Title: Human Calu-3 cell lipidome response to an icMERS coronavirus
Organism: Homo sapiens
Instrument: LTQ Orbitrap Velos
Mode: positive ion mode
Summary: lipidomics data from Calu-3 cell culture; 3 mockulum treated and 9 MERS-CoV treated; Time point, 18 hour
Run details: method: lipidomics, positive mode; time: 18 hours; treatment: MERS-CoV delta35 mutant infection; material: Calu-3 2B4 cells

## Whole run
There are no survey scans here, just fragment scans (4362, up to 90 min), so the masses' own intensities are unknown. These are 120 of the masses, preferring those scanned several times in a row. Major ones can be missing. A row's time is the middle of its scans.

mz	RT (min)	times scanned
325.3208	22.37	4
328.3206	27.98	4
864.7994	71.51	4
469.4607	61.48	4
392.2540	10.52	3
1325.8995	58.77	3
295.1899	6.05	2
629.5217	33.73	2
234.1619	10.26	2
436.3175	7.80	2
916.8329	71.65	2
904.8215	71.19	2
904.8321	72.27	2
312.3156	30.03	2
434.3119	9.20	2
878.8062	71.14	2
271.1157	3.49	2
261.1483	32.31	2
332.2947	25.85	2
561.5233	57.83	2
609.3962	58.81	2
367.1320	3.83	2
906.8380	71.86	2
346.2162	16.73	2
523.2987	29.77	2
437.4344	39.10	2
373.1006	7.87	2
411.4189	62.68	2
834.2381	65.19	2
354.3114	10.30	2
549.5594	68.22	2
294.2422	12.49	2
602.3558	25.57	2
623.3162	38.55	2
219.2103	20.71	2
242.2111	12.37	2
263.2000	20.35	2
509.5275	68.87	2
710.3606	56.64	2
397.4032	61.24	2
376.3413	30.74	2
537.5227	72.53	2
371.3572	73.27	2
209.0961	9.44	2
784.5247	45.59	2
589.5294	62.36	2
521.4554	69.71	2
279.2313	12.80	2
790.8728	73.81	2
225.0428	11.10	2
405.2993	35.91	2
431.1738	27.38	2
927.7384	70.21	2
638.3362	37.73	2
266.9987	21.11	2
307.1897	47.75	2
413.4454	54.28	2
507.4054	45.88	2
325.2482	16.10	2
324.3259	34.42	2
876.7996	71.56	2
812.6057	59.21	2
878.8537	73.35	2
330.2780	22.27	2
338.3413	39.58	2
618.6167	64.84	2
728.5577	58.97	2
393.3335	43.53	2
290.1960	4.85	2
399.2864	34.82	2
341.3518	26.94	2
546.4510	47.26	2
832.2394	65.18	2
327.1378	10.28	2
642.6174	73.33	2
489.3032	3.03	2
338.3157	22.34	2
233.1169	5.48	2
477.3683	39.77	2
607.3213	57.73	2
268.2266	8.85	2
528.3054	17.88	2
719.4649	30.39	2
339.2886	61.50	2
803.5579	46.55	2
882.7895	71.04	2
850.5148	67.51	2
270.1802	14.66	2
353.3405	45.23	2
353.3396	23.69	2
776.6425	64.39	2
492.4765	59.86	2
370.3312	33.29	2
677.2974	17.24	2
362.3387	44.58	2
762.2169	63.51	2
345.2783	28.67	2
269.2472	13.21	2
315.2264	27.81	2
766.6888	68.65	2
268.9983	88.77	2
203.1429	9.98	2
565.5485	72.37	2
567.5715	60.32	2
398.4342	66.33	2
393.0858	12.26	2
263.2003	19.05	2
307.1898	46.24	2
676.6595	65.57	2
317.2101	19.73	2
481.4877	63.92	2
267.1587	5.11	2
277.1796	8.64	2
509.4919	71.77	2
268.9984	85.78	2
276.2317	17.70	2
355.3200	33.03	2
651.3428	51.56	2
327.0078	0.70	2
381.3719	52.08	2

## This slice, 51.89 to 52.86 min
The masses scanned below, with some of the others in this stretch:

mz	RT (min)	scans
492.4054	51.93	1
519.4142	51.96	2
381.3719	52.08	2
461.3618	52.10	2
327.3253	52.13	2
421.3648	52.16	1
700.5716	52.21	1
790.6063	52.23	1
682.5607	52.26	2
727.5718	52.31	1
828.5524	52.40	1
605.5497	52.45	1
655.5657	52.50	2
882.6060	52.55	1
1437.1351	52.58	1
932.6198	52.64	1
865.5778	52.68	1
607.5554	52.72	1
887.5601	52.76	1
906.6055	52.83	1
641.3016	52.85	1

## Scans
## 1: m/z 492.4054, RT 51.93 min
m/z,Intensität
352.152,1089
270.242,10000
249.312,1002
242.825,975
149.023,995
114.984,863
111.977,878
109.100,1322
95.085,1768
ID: Small ions: 95.085 C7H11+. Formula candidates: C30H54NO4+ 0.22. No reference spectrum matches.

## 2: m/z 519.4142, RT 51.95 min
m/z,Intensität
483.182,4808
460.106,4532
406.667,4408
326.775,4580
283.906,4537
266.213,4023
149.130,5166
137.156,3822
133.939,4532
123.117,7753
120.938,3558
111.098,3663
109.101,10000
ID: Tentative composition C31H55N2O4+.

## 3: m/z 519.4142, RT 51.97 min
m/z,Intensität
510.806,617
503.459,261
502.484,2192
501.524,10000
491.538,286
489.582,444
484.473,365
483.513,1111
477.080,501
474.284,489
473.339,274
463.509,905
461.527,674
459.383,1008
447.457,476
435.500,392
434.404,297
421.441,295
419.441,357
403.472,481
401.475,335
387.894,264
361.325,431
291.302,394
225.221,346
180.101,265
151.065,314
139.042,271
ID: Tentative composition C31H55N2O4+. A better scan would help confirm this.

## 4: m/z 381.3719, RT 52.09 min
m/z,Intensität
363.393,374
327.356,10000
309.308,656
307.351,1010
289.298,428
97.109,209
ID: The ion is C25H49O2+. A better scan would help confirm this. Much of the strong signal is not assigned to this ion.

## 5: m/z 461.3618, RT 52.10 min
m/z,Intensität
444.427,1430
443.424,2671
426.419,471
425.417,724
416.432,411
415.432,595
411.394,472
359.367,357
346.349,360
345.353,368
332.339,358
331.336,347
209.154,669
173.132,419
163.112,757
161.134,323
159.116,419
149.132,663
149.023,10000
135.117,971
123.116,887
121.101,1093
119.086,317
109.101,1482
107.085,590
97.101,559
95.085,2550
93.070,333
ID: Tentative composition C29H49O4+.
Fragment ions:
95.085 = C7H11+
97.101 = C7H13+
107.085 = C8H11+
109.101 = C8H13+
121.101 = C9H13+
123.116 = C9H15+
135.117 = C10H15+
149.023 = C8H5O3+
149.132 = C11H17+
159.116 = C12H15+
163.112 = C11H15O+
173.132 = C13H17+
209.154 = C13H21O2+

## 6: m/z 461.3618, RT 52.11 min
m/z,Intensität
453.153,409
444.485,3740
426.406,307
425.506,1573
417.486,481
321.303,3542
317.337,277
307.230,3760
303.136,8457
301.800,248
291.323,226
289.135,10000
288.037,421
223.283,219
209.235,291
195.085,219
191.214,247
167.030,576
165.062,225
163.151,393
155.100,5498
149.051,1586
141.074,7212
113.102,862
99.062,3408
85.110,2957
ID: Tentative composition C29H49O4+. A better scan would help confirm this. Much of the strong signal is not assigned to this ion.

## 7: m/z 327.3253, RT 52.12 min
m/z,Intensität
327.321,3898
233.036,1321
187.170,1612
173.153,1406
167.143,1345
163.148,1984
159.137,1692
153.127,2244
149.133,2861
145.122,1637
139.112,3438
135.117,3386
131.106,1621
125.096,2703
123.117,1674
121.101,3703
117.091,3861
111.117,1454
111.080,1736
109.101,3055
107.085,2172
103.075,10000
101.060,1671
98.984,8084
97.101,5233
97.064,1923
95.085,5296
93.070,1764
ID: Ion C21H43O2+, likely [M+H]+ of C21H42O2; structure open. Class: Fatty Acyls.
Fragment ions:
93.070 = C7H9+
95.085 = C7H11+
97.064 = C6H9O+
97.101 = C7H13+
101.060 = C5H9O2+
103.075 = C5H11O2+
107.085 = C8H11+
109.101 = C8H13+
111.080 = C7H11O+
111.117 = C8H15+
117.091 = C6H13O2+
121.101 = C9H13+
123.117 = C9H15+
125.096 = C8H13O+
131.106 = C7H15O2+ loss of C14H28
135.117 = C10H15+
139.112 = C9H15O+
145.122 = C8H17O2+ loss of C13H26
149.133 = C11H17+
153.127 = C10H17O+
159.137 = C9H19O2+ loss of C12H24
163.148 = C12H19+
167.143 = C11H19O+
173.153 = C10H21O2+ loss of C11H22
187.170 = C11H23O2+ loss of C10H20

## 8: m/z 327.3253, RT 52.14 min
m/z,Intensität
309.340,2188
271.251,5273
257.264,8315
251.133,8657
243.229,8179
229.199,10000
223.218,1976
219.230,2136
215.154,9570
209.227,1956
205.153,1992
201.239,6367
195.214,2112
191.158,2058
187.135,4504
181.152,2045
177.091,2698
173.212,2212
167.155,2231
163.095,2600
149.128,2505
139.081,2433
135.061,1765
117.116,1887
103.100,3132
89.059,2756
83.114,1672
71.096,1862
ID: The ion is C21H43O2+. A better scan would help confirm this. Much of the strong signal is not assigned to this ion.

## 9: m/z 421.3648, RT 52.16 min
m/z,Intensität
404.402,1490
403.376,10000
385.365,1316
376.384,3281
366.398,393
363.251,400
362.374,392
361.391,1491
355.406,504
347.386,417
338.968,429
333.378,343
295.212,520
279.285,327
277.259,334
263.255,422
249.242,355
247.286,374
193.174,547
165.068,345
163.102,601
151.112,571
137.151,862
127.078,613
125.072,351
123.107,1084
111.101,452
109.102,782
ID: Small ions: 151.112 C10H15O+, 109.102 C8H13+. Formula: undetermined. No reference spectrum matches.

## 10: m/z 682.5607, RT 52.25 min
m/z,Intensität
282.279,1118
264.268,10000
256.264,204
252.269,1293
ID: Likely the lipid HexCer 34:1;O2 (C40H77NO8, [M+H-H2O]+).
Fragment ions:
252.269 = C17H34N+
264.268 = C18H34N+
282.279 = C18H36NO+

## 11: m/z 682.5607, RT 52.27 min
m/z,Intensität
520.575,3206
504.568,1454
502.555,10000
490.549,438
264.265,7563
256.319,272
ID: The ion is C40H76NO7+. A better scan would help confirm this.

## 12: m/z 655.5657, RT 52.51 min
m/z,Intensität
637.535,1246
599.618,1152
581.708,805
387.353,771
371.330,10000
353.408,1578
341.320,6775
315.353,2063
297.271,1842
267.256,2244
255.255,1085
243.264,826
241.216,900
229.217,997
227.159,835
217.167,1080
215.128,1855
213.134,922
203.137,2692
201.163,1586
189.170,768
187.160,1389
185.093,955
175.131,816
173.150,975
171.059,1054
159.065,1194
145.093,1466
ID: Tentative composition C43H75O4+.
Fragment ions:
159.065 = C7H11O4+
201.163 = C15H21+
215.128 = C11H19O4+
229.217 = C14H29O2+
241.216 = C15H29O2+
341.320 = C25H41+
371.330 = C26H43O+

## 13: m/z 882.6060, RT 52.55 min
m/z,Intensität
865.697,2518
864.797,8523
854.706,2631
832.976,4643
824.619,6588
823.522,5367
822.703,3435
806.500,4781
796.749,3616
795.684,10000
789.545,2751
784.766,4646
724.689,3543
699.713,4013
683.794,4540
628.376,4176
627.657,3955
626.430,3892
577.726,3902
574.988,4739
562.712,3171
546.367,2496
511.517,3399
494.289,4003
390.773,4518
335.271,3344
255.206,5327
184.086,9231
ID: Tentative composition C45H89NO13P+. Another ion of the same compound would help confirm this.

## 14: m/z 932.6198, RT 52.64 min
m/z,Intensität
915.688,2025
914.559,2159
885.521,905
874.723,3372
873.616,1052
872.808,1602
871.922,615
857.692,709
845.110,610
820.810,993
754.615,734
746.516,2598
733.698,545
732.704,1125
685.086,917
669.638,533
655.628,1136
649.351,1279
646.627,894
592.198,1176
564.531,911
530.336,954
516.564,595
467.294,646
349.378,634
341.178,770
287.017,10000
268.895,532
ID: Tentative composition C49H91NO13P+. A better scan would help confirm this.

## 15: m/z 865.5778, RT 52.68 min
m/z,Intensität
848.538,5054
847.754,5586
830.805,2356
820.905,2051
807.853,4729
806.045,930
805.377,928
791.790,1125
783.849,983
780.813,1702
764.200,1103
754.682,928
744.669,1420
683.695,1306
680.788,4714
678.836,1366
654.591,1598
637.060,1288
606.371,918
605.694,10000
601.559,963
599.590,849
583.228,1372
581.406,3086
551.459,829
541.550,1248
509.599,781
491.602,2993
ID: Tentative composition C45H86O13P+. Another ion of the same compound would help confirm this. Much of the strong signal is not assigned to this ion.

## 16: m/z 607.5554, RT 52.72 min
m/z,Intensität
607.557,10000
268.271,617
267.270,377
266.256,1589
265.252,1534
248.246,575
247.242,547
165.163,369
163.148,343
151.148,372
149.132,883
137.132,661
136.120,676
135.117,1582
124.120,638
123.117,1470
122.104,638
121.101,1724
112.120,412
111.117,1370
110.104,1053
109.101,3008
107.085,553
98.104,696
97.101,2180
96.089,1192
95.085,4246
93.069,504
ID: Small ions: 165.163 C12H21+, 163.148 C12H19+, 151.148 C11H19+, 149.132 C11H17+, 137.132 C10H17+, 135.117 C10H15+, 123.117 C9H15+, 121.101 C9H13+, 111.117 C8H15+, 109.101 C8H13+, 107.085 C8H11+, 97.101 C7H13+, 95.085 C7H11+, 93.069 C7H9+. Formula candidates: C41H71N2O+ 0.34. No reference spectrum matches.

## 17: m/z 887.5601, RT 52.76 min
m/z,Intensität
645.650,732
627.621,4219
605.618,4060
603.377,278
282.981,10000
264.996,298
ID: Tentative composition C45H85NaO13P+. A better scan would help confirm this.

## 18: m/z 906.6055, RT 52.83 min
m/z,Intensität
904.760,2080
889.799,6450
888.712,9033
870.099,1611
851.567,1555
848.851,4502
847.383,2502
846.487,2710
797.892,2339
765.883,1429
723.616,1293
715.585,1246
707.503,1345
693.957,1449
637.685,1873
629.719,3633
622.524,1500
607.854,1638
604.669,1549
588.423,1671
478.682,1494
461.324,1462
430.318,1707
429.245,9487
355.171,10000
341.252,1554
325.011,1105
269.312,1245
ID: Tentative composition C47H89NO13P+. Much of the strong signal is not assigned to this ion.

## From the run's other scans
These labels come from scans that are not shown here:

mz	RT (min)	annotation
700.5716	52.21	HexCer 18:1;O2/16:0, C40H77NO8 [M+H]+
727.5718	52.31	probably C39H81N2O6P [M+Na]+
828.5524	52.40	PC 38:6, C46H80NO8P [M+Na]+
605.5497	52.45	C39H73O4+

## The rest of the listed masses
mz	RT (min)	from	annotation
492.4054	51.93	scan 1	no label
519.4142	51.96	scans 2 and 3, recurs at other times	tentatively C31H55N2O4+ (perhaps background, or a peak's tail)
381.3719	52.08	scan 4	probably C25H49O2+ (the spectrum may be mixed)
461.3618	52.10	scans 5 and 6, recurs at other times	tentatively C29H49O4+ (perhaps background, or a peak's tail)
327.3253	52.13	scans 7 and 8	probably C21H42O2 [M+H]+
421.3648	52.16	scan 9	no label
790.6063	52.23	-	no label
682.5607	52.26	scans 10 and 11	likely HexCer 34:1;O2, C40H77NO8 [M+H-H2O]+
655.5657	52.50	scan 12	tentatively C43H75O4+
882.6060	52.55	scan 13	tentatively C45H89NO13P+
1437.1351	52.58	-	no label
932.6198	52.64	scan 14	tentatively C49H91NO13P+
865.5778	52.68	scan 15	tentatively C45H86O13P+ (the spectrum may be mixed)
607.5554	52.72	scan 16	no label
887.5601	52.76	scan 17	tentatively C45H85NaO13P+
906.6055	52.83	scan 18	tentatively C47H89NO13P+ (the spectrum may be mixed)
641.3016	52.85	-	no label